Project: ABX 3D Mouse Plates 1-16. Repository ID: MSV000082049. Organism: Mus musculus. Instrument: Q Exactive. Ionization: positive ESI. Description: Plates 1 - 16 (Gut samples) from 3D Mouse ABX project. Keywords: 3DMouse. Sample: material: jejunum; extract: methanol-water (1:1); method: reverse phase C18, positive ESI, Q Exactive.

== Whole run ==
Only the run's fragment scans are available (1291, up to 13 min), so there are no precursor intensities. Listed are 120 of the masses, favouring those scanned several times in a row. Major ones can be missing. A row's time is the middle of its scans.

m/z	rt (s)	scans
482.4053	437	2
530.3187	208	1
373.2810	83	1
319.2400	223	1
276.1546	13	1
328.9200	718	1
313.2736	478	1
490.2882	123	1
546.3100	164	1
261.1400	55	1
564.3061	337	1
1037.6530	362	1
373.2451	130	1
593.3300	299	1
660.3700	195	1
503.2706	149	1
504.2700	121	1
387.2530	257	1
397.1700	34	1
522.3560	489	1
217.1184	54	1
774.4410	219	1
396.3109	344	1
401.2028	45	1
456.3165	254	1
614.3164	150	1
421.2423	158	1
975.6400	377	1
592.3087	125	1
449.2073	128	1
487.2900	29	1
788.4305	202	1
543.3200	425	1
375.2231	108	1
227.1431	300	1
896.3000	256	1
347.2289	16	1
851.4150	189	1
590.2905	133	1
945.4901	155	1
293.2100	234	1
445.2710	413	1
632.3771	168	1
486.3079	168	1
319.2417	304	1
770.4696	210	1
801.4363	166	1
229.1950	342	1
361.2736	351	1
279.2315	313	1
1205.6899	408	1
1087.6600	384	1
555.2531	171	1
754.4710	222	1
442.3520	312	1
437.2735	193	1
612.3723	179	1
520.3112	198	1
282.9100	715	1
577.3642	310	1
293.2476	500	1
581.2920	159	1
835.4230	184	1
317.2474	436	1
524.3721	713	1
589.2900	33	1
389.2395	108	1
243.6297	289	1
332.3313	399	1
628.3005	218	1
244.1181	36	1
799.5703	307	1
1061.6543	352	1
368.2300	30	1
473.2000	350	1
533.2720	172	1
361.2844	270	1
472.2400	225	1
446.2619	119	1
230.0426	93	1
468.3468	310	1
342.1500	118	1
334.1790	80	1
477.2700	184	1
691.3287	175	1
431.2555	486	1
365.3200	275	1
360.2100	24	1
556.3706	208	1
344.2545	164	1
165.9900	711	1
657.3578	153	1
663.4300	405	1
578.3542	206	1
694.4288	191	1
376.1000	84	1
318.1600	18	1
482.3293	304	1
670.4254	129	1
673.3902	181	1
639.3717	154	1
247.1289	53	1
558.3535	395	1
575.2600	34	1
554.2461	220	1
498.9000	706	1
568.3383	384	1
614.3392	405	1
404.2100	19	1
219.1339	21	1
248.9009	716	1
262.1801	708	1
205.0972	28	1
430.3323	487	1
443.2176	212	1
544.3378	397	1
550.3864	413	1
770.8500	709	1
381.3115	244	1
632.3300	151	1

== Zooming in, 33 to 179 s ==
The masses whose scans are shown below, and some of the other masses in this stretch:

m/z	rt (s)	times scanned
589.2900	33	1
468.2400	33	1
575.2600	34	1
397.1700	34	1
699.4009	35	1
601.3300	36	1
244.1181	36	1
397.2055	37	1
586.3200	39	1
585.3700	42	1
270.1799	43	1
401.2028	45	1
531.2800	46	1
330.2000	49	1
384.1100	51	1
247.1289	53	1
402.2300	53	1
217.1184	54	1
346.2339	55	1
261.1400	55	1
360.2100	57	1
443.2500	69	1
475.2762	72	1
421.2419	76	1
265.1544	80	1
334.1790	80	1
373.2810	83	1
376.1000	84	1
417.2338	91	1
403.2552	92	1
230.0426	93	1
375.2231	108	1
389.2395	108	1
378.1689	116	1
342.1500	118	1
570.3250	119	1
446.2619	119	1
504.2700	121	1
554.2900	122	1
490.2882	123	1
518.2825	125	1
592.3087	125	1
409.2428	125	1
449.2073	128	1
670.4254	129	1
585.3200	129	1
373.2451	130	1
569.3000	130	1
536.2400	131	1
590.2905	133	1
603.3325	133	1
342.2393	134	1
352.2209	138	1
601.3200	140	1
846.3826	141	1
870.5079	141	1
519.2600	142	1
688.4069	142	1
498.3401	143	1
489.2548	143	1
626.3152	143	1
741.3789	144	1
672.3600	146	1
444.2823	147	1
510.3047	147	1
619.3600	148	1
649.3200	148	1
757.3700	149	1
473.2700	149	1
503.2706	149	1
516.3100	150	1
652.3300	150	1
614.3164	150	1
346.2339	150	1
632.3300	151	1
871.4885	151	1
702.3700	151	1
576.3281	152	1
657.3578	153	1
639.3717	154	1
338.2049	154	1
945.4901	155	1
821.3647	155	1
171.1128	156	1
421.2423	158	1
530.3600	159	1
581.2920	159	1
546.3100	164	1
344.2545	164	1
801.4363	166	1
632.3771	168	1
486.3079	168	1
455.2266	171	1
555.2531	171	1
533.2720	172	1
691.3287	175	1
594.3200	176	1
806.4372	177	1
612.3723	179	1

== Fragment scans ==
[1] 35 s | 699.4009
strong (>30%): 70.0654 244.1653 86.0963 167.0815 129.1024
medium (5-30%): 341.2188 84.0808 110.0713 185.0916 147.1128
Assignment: Best ion formula, uncertain: C31H55N8O10+.
Fragment ions:
- 244.1653 = C11H22N3O3+
- 185.0916 = C8H13N2O3+
- 167.0815 = C8H11N2O2+
- 147.1128 = C6H15N2O2+
- 129.1024 = C6H13N2O+
- 110.0713 = C5H8N3+
- 86.0963 = C5H12N+
- 84.0808 = C5H10N+
- 70.0654 = C4H8N+

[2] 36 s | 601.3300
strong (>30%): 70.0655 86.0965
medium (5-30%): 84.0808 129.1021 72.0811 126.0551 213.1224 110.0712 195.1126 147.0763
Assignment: By mass alone: 147.0763 C5H11N2O3+, 129.1021 C6H13N2O+, 126.0551 C6H8NO2+, 110.0712 C5H8N3+, 86.0965 C5H12N+, 84.0808 C5H10N+, 72.0811 C4H10N+, 70.0655 C4H8N+. Commonly read as 86.0965 (leucine or isoleucine immonium), 84.0808 (lysine or pipecolate immonium), 70.0655 (proline immonium), though other structures fit. Formula: undetermined. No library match.

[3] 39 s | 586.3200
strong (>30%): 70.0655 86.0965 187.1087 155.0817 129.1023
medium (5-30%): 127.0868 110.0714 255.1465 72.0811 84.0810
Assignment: Best ion formula, uncertain: C25H44N7O9+. Another ion of the same compound would help confirm this.
Fragment ions:
- 187.1087 = C8H15N2O3+
- 155.0817 = C7H11N2O2+
- 129.1023 = C6H13N2O+
- 127.0868 = C6H11N2O+
- 110.0714 = C5H8N3+
- 86.0965 = C5H12N+
- 84.0810 = C5H10N+
- 72.0811 = C4H10N+
- 70.0655 = C4H8N+

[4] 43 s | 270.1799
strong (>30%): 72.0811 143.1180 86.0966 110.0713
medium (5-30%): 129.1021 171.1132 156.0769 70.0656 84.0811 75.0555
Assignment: By mass alone: 171.1132 C8H15N2O2+, 156.0769 C6H10N3O2+, 143.1180 C7H15N2O+, 110.0713 C5H8N3+, 86.0966 C5H12N+, 84.0811 C5H10N+, 75.0555 C2H7N2O+, 72.0811 C4H10N+, 70.0656 C4H8N+. Commonly read as 110.0713 (histidine immonium), 86.0966 (leucine or isoleucine immonium), 70.0656 (proline immonium), though other structures fit. Formula: undetermined. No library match.

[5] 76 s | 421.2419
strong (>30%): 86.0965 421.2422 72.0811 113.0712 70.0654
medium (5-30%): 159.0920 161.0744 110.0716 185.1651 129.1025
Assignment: Best ion formula, uncertain: C16H33N6O7+. Another ion of the same compound would help confirm this.
Fragment ions:
- 421.2422 = C16H33N6O7+ precursor
- 185.1651 = C10H21N2O+
- 159.0920 = C10H11N2+
- 129.1025 = C6H13N2O+
- 113.0712 = C5H9N2O+
- 110.0716 = C5H8N3+
- 86.0965 = C5H12N+
- 72.0811 = C4H10N+
- 70.0654 = C4H8N+

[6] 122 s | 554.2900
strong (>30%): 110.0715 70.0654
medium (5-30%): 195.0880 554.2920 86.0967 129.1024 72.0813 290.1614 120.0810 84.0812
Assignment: By mass alone: 129.1024 C6H13N2O+, 120.0810 C8H10N+, 110.0715 C5H8N3+, 86.0967 C5H12N+, 84.0812 C5H10N+, 72.0813 C4H10N+, 70.0654 C4H8N+. Commonly read as 110.0715 (histidine immonium), 86.0967 (leucine or isoleucine immonium), 70.0654 (proline immonium), though other structures fit. Formula: undetermined. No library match.

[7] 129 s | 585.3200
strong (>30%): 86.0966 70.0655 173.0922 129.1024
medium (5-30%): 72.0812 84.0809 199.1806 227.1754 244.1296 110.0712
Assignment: By mass alone: 173.0922 C7H13N2O3+, 129.1024 C6H13N2O+, 110.0712 C5H8N3+, 86.0966 C5H12N+, 84.0809 C5H10N+, 72.0812 C4H10N+, 70.0655 C4H8N+. Commonly read as 86.0966 (leucine or isoleucine immonium), 84.0809 (lysine or pipecolate immonium), 70.0655 (proline immonium), though other structures fit. Formula: undetermined. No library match.

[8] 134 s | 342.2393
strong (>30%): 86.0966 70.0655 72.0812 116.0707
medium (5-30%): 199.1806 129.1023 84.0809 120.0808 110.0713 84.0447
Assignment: [M+H]+ of C17H31N3O4; a weak lead is Leu-Ile-Pro, CCC(C)C(NC(=O)C(N)CC(C)C)C(=O)N1CCCC1C(=O)O or something close to it.
Fragment ions:
- 199.1806 = C11H23N2O+ loss of C6H9NO3
- 129.1023 = C6H13N2O+
- 120.0808 = C8H10N+
- 116.0707 = C5H10NO2+
- 110.0713 = C5H8N3+
- 86.0966 = C5H12N+
- 84.0809 = C5H10N+
- 84.0447 = C4H6NO+
- 72.0812 = C4H10N+
- 70.0655 = C4H8N+

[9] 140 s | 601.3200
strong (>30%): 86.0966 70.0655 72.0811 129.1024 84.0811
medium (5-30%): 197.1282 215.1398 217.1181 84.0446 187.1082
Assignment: By mass alone: 129.1024 C6H13N2O+, 86.0966 C5H12N+, 84.0811 C5H10N+, 84.0446 C4H6NO+, 72.0811 C4H10N+, 70.0655 C4H8N+. Commonly read as 86.0966 (leucine or isoleucine immonium), 84.0811 (lysine or pipecolate immonium), 84.0446 (glutamate or glutamine fragment), though other structures fit. Formula candidates: C26H45N6O10+ 0.08. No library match.

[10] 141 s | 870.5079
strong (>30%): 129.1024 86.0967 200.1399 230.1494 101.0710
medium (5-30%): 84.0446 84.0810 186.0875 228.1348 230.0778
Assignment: Best ion formula, uncertain: C39H69N10O12+. What was isolated is the M+1 isotope of that ion.

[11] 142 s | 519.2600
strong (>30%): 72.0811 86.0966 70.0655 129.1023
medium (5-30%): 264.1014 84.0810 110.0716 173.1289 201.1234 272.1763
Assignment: Best ion formula, uncertain: C21H39N6O7S+. Another ion of the same compound would help confirm this.
Fragment ions:
- 272.1763 = C16H22N3O+
- 201.1234 = C9H17N2O3+
- 173.1289 = C8H17N2O2+
- 129.1023 = C6H13N2O+
- 110.0716 = C5H8N3+
- 86.0966 = C5H12N+
- 84.0810 = C5H10N+
- 72.0811 = C4H10N+
- 70.0655 = C4H8N+

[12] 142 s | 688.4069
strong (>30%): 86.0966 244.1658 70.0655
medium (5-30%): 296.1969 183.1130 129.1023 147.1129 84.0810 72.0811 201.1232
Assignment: Best ion formula, uncertain: C31H58N7O8S+.
Structure candidates for C31H57N7O8S [M+H]+, most likely first:
- CCC(C)C(NC(=O)C(NC(=O)C(N)C(C)C)C(C)O)C(=O)NC(CCSC)C(=O)N1CCCC1C(=O)NC(CCCCN)C(=O)O, p=0.21
- not listed, p=0.79
Fragment ions:
- 296.1969 = C15H26N3O3+
- 244.1658 = C11H22N3O3+
- 201.1232 = C9H17N2O3+
- 183.1130 = C9H15N2O2+
- 147.1129 = C6H15N2O2+
- 129.1023 = C6H13N2O+
- 86.0966 = C5H12N+
- 84.0810 = C5H10N+
- 72.0811 = C4H10N+
- 70.0655 = C4H8N+

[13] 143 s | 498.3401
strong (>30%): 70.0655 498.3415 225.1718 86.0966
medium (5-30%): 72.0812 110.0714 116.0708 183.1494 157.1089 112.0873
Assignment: Likely formula C23H43N7O5 ([M+H]+, ion C23H44N7O5+).
Structure candidates for C23H43N7O5 [M+H]+, most likely first:
- CCC(C)C(NC(=O)C(N)CCCNC(=N)N)C(=O)NC(C(=O)N1CCCC1C(=O)O)C(C)CC (in silico), p=0.04
- CCC(C)C(NC(=O)C(N)CCCNC(=N)N)C(=O)NC(CC(C)C)C(=O)N1CCCC1C(=O)O (in silico), p=0.03
- CCC(C)C(NC(=O)C(CC(C)C)NC(=O)C(N)CCCNC(=N)N)C(=O)N1CCCC1C(=O)O (in silico), p=0.03
- not listed, p=0.90
Fragment ions:
- 498.3415 = C23H44N7O5+ precursor
- 225.1718 = C11H21N4O+
- 183.1494 = C10H19N2O+
- 157.1089 = C6H13N4O+
- 116.0708 = C5H10NO2+
- 112.0873 = C5H10N3+
- 110.0714 = C5H8N3+
- 86.0966 = C5H12N+
- 72.0812 = C4H10N+
- 70.0655 = C4H8N+

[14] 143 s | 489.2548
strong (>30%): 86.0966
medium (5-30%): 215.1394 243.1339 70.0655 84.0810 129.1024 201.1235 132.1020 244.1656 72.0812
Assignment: Likely formula C21H36N4O9 ([M+H]+, ion C21H37N4O9+). Likely class: Polypeptides.
Fragment ions:
- 244.1656 = C11H22N3O3+
- 243.1339 = C11H19N2O4+
- 215.1394 = C10H19N2O3+
- 201.1235 = C9H17N2O3+
- 132.1020 = C6H14NO2+
- 129.1024 = C6H13N2O+
- 86.0966 = C5H12N+
- 84.0810 = C5H10N+
- 72.0812 = C4H10N+
- 70.0655 = C4H8N+

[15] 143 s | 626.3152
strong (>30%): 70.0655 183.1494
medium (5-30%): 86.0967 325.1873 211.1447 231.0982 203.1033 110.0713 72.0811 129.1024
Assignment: By mass alone: 129.1024 C6H13N2O+, 110.0713 C5H8N3+, 86.0967 C5H12N+, 72.0811 C4H10N+, 70.0655 C4H8N+. Commonly read as 86.0967 (leucine or isoleucine immonium), 70.0655 (proline immonium), though other structures fit. Formula: undetermined. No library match.

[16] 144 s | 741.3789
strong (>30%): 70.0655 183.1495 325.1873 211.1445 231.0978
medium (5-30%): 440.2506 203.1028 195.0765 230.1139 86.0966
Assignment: Likely formula C32H52N8O12 ([M+H]+, ion C32H53N8O12+).
Structure candidates for C32H52N8O12 [M+H]+, most likely first:
- CC(C)CC(NC(=O)C1CCCN1C(=O)C(C)NC(=O)C(CCC(=O)O)NC(=O)C(N)C(C)O)C(=O)NC(CC(N)=O)C(=O)N1CCCC1C(=O)O (in silico), p=0.12
- not listed, p=0.88
Fragment ions:
- 231.0978 = C9H15N2O5+
- 230.1139 = C9H16N3O4+
- 211.1445 = C11H19N2O2+
- 203.1028 = C8H15N2O4+
- 195.0765 = C9H11N2O3+
- 183.1495 = C10H19N2O+
- 86.0966 = C5H12N+
- 70.0655 = C4H8N+

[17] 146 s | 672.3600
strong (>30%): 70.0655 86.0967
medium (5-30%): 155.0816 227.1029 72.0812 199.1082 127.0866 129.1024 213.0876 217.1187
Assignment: By mass alone: 155.0816 C7H11N2O2+, 129.1024 C6H13N2O+, 127.0866 C6H11N2O+, 86.0967 C5H12N+, 72.0812 C4H10N+, 70.0655 C4H8N+. Commonly read as 86.0967 (leucine or isoleucine immonium), 70.0655 (proline immonium), though other structures fit. Formula: undetermined. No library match.

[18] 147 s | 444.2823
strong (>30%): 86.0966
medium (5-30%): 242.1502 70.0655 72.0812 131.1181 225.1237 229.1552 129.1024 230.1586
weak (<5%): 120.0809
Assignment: Best ion formula, uncertain: C20H38N5O6+.
Fragment ions:
- 242.1502 = C11H20N3O3+
- 229.1552 = C11H21N2O3+
- 225.1237 = C11H17N2O3+
- 131.1181 = C6H15N2O+
- 129.1024 = C6H13N2O+
- 120.0809 = C8H10N+
- 86.0966 = C5H12N+
- 72.0812 = C4H10N+
- 70.0655 = C4H8N+

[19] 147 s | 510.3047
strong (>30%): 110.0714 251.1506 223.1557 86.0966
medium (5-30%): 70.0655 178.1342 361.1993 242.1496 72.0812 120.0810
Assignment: Likely formula C23H39N7O6 ([M+H]+, ion C23H40N7O6+).
Fragment ions:
- 361.1993 = C17H25N6O3+ loss of C6H15NO3
- 251.1506 = C12H19N4O2+
- 242.1496 = C11H20N3O3+
- 223.1557 = C11H19N4O+
- 178.1342 = C10H16N3+
- 120.0810 = C8H10N+
- 110.0714 = C5H8N3+
- 86.0966 = C5H12N+
- 72.0812 = C4H10N+
- 70.0655 = C4H8N+

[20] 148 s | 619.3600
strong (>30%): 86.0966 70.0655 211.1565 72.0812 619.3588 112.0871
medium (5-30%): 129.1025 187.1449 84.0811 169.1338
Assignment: By mass alone: 169.1338 C9H17N2O+, 129.1025 C6H13N2O+, 112.0871 C5H10N3+, 86.0966 C5H12N+, 84.0811 C5H10N+, 72.0812 C4H10N+, 70.0655 C4H8N+. Commonly read as 86.0966 (leucine or isoleucine immonium), 84.0811 (lysine or pipecolate immonium), 70.0655 (proline immonium), though other structures fit. Formula: undetermined. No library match.

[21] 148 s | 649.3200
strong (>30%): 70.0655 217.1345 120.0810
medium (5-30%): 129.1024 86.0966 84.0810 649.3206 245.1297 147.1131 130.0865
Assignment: By mass alone: 147.1131 C6H15N2O2+, 130.0865 C6H12NO2+, 129.1024 C6H13N2O+, 120.0810 C8H10N+, 86.0966 C5H12N+, 84.0810 C5H10N+, 70.0655 C4H8N+. Commonly read as 120.0810 (phenylalanine immonium), 86.0966 (leucine or isoleucine immonium), 84.0810 (lysine or pipecolate immonium), though other structures fit. Formula: undetermined. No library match.

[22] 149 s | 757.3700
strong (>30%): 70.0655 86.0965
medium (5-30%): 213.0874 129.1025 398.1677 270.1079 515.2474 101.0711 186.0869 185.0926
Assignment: Best ion formula, uncertain: C32H53N8O13+. Likely class: Polypeptides.
Fragment ions:
- 270.1079 = C11H16N3O5+
- 213.0874 = C9H13N2O4+
- 186.0869 = C7H12N3O3+
- 185.0926 = C8H13N2O3+
- 129.1025 = C6H13N2O+
- 101.0711 = C4H9N2O+
- 86.0965 = C5H12N+
- 70.0655 = C4H8N+

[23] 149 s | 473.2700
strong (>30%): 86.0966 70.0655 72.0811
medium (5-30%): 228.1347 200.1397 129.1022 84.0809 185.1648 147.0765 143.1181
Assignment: By mass alone: 147.0765 C5H11N2O3+, 143.1181 C7H15N2O+, 129.1022 C6H13N2O+, 86.0966 C5H12N+, 84.0809 C5H10N+, 72.0811 C4H10N+, 70.0655 C4H8N+. Commonly read as 86.0966 (leucine or isoleucine immonium), 70.0655 (proline immonium), though other structures fit. Formula: undetermined. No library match.

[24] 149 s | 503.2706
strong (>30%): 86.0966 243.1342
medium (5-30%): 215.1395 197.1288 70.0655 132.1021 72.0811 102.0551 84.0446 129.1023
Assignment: [M+H]+ of C22H38N4O9; a weak lead is CC(C)CC(N)C(=O)NC(CCC(=O)O)C(=O)NC(CCC(=O)O)C(=O)NC(CC(C)C)C(=O)O or something close to it. Likely class: Polypeptides.
Structure candidates for C22H38N4O9 [M+H]+, most likely first:
- CC(C)CC(N)C(=O)NC(CCC(=O)O)C(=O)NC(CCC(=O)O)C(=O)NC(CC(C)C)C(=O)O, p=0.34
- not listed, p=0.66
Fragment ions:
- 243.1342 = C11H19N2O4+
- 215.1395 = C10H19N2O3+
- 197.1288 = C10H17N2O2+
- 132.1021 = C6H14NO2+
- 129.1023 = C6H13N2O+
- 102.0551 = C4H8NO2+
- 86.0966 = C5H12N+
- 84.0446 = C4H6NO+
- 72.0811 = C4H10N+
- 70.0655 = C4H8N+

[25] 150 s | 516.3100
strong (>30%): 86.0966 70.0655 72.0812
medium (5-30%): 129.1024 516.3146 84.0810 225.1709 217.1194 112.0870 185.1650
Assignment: By mass alone: 129.1024 C6H13N2O+, 112.0870 C5H10N3+, 86.0966 C5H12N+, 84.0810 C5H10N+, 72.0812 C4H10N+, 70.0655 C4H8N+. Commonly read as 86.0966 (leucine or isoleucine immonium), 70.0655 (proline immonium), though other structures fit. Formula candidates: C25H46N3O6S+ 0.11. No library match.

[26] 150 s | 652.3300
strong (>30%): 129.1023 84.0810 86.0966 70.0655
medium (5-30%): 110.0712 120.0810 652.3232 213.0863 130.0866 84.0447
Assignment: Best ion formula, uncertain: C29H46N7O10+. Another ion of the same compound would help confirm this.
Fragment ions:
- 652.3232 = C29H46N7O10+ precursor
- 213.0863 = C9H13N2O4+
- 130.0866 = C6H12NO2+
- 129.1023 = C6H13N2O+
- 120.0810 = C8H10N+
- 110.0712 = C5H8N3+
- 86.0966 = C5H12N+
- 84.0810 = C5H10N+
- 84.0447 = C4H6NO+
- 70.0655 = C4H8N+

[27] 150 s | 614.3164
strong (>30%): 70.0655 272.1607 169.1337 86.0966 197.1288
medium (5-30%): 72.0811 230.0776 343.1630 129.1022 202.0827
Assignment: Likely formula C26H43N7O10 ([M+H]+, ion C26H44N7O10+). Likely class: Polypeptides. This scan alone may not settle the call.
Fragment ions:
- 272.1607 = C12H22N3O4+
- 230.0776 = C8H12N3O5+
- 202.0827 = C7H12N3O4+
- 197.1288 = C10H17N2O2+
- 169.1337 = C9H17N2O+
- 129.1022 = C6H13N2O+
- 86.0966 = C5H12N+
- 72.0811 = C4H10N+
- 70.0655 = C4H8N+

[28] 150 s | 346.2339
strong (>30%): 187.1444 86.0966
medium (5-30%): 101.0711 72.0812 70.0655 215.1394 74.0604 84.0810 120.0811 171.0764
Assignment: [M+H]+ of C16H31N3O5; a weak lead is Thr-Ile-Leu, CCC(C)C(NC(=O)C(N)C(C)O)C(=O)NC(CC(C)C)C(=O)O or something close to it. Likely class: Polypeptides.
Structure candidates for C16H31N3O5 [M+H]+, most likely first:
- Thr-Ile-Leu, CCC(C)C(NC(=O)C(N)C(C)O)C(=O)NC(CC(C)C)C(=O)O, p=0.08
- Thr-Ile-Ile, CCC(C)C(NC(=O)C(NC(=O)C(N)C(C)O)C(C)CC)C(=O)O, p=0.05
- Thr-Leu-Leu, CC(C)CC(NC(=O)C(CC(C)C)NC(=O)C(N)C(C)O)C(=O)O, p=0.05
- Thr-Leu-Ile, CCC(C)C(NC(=O)C(CC(C)C)NC(=O)C(N)C(C)O)C(=O)O, p=0.04
- not listed, p=0.78
Fragment ions:
- 215.1394 = C10H19N2O3+ loss of C6H13NO2
- 187.1444 = C9H19N2O2+ loss of C7H13NO3
- 171.0764 = C7H11N2O3+ loss of C9H21NO2
- 120.0811 = C8H10N+
- 101.0711 = C4H9N2O+
- 86.0966 = C5H12N+
- 84.0810 = C5H10N+
- 74.0604 = C3H8NO+
- 72.0812 = C4H10N+
- 70.0655 = C4H8N+

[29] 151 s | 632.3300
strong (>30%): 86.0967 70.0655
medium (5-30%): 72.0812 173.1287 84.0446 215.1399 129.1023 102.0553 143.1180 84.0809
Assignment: By mass alone: 173.1287 C8H17N2O2+, 143.1180 C7H15N2O+, 129.1023 C6H13N2O+, 102.0553 C4H8NO2+, 86.0967 C5H12N+, 84.0809 C5H10N+, 84.0446 C4H6NO+, 72.0812 C4H10N+, 70.0655 C4H8N+. Commonly read as 86.0967 (leucine or isoleucine immonium), 84.0446 (glutamate or glutamine fragment), 70.0655 (proline immonium), though other structures fit. Formula: undetermined. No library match.

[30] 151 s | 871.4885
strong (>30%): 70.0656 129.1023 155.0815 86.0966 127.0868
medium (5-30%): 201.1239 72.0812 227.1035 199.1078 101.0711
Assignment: By mass alone: 155.0815 C7H11N2O2+, 129.1023 C6H13N2O+, 127.0868 C6H11N2O+, 101.0711 C4H9N2O+, 86.0966 C5H12N+, 72.0812 C4H10N+, 70.0656 C4H8N+. Commonly read as 86.0966 (leucine or isoleucine immonium), 70.0656 (proline immonium), though other structures fit. Formula: undetermined. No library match.

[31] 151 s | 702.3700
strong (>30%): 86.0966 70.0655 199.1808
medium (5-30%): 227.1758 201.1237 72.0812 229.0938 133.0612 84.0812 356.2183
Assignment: By mass alone: 86.0966 C5H12N+, 84.0812 C5H10N+, 72.0812 C4H10N+, 70.0655 C4H8N+. Commonly read as 70.0655 (proline immonium), though other structures fit. Formula: undetermined. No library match.

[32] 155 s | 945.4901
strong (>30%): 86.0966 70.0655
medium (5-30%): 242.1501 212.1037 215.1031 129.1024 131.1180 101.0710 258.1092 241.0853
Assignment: By mass alone: 131.1180 C6H15N2O+, 129.1024 C6H13N2O+, 101.0710 C4H9N2O+, 86.0966 C5H12N+, 70.0655 C4H8N+. Commonly read as 86.0966 (leucine or isoleucine immonium), 70.0655 (proline immonium), though other structures fit. Formula: undetermined. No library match.

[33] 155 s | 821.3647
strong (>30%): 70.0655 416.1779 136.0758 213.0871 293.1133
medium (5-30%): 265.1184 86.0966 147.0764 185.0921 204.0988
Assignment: Likely formula C36H52N8O14 ([M+H]+, ion C36H53N8O14+). Likely class: Polypeptides.
Fragment ions:
- 293.1133 = C14H17N2O5+
- 265.1184 = C13H17N2O4+
- 213.0871 = C9H13N2O4+
- 185.0921 = C8H13N2O3+
- 147.0764 = C5H11N2O3+
- 136.0758 = C8H10NO+
- 86.0966 = C5H12N+
- 70.0655 = C4H8N+

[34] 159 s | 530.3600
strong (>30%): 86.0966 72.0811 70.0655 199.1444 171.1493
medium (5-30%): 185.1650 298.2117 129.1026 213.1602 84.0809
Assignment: By mass alone: 171.1493 C9H19N2O+, 129.1026 C6H13N2O+, 86.0966 C5H12N+, 84.0809 C5H10N+, 72.0811 C4H10N+, 70.0655 C4H8N+. Commonly read as 86.0966 (leucine or isoleucine immonium), 70.0655 (proline immonium), though other structures fit. Formula candidates: C30H48N3O5+ 0.08. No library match.

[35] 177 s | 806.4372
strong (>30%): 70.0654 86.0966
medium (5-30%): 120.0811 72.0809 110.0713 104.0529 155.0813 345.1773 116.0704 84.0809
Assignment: By mass alone: 120.0811 C8H10N+, 116.0704 C5H10NO2+, 110.0713 C5H8N3+, 86.0966 C5H12N+, 84.0809 C5H10N+, 72.0809 C4H10N+, 70.0654 C4H8N+. Commonly read as 120.0811 (phenylalanine immonium), 86.0966 (leucine or isoleucine immonium), 70.0654 (proline immonium), though other structures fit. Formula: undetermined. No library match.

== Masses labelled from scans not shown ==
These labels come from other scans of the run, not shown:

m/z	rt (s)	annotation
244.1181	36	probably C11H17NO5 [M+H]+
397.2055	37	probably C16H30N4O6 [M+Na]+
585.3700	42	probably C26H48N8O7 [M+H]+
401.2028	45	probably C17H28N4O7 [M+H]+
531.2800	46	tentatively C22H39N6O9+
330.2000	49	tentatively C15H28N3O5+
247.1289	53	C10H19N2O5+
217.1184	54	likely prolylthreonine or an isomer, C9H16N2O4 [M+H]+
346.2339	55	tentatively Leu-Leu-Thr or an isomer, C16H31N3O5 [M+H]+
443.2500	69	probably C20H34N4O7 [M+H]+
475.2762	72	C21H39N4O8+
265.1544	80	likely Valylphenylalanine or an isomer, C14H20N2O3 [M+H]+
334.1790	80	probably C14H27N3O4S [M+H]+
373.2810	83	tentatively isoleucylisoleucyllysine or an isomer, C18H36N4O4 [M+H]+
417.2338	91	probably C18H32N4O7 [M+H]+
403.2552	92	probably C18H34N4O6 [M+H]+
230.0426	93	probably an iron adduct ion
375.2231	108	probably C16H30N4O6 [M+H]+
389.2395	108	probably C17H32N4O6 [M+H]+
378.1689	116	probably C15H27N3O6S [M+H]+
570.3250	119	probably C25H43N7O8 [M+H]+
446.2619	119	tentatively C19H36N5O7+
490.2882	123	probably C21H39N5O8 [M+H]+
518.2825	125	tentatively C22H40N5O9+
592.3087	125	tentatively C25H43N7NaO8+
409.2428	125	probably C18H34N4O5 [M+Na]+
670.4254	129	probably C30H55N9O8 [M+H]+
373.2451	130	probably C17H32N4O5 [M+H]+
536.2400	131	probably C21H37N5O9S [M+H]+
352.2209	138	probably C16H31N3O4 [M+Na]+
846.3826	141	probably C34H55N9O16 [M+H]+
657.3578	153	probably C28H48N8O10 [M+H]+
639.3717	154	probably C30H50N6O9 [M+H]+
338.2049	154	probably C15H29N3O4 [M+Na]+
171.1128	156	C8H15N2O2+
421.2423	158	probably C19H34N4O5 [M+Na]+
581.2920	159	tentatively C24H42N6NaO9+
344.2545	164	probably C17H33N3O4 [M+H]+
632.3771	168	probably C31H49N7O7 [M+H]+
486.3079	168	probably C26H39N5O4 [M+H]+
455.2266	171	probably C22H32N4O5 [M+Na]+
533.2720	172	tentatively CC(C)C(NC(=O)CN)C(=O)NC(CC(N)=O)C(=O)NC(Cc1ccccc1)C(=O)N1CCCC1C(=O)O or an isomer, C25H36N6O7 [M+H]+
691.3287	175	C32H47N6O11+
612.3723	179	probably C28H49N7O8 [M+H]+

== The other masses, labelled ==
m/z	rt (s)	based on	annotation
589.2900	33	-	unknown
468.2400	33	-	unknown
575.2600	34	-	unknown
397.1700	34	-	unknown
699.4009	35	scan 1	tentatively C31H55N8O10+
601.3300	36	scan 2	unknown
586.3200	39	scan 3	tentatively C25H44N7O9+
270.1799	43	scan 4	unknown
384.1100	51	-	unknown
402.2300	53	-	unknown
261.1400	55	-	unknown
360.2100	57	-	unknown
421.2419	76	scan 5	tentatively C16H33N6O7+
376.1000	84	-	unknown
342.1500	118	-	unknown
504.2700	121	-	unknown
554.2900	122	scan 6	unknown
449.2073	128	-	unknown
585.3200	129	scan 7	unknown
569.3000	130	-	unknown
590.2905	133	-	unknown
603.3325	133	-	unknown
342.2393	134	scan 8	tentatively Leu-Ile-Pro or an isomer, C17H31N3O4 [M+H]+
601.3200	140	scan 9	unknown
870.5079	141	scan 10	perhaps an isotope peak of C39H69N10O12+
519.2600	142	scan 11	tentatively C21H39N6O7S+
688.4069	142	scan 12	tentatively C31H58N7O8S+
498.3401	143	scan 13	probably C23H43N7O5 [M+H]+
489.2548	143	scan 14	probably C21H36N4O9 [M+H]+
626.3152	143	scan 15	unknown
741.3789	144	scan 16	probably C32H52N8O12 [M+H]+
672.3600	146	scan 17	unknown
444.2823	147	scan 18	tentatively C20H38N5O6+
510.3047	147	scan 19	probably C23H39N7O6 [M+H]+
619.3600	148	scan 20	unknown
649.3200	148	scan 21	unknown
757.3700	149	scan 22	tentatively C32H53N8O13+
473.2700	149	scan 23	unknown
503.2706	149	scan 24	tentatively CC(C)CC(N)C(=O)NC(CCC(=O)O)C(=O)NC(CCC(=O)O)C(=O)NC(CC(C)C)C(=O)O or an isomer, C22H38N4O9 [M+H]+
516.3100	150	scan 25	unknown
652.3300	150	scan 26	tentatively C29H46N7O10+
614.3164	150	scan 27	probably C26H43N7O10 [M+H]+
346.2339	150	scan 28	tentatively Thr-Ile-Leu or an isomer, C16H31N3O5 [M+H]+
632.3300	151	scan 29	unknown
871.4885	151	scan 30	unknown
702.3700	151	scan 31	unknown
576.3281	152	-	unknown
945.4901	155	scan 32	unknown
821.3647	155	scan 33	probably C36H52N8O14 [M+H]+
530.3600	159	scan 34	unknown
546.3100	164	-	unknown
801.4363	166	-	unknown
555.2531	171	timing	probably [M+Na]+ of the molecule that gives 533.2720 (C25H36N6O7)
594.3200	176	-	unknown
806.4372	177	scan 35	unknown

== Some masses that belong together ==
- At 172 s, 2 masses probably come from one molecule, tentatively CC(C)C(NC(=O)CN)C(=O)NC(CC(N)=O)C(=O)NC(Cc1ccccc1)C(=O)N1CCCC1C(=O)O or an isomer (C25H36N6O7): 533.2720 [M+H]+ and 555.2531 [M+Na]+.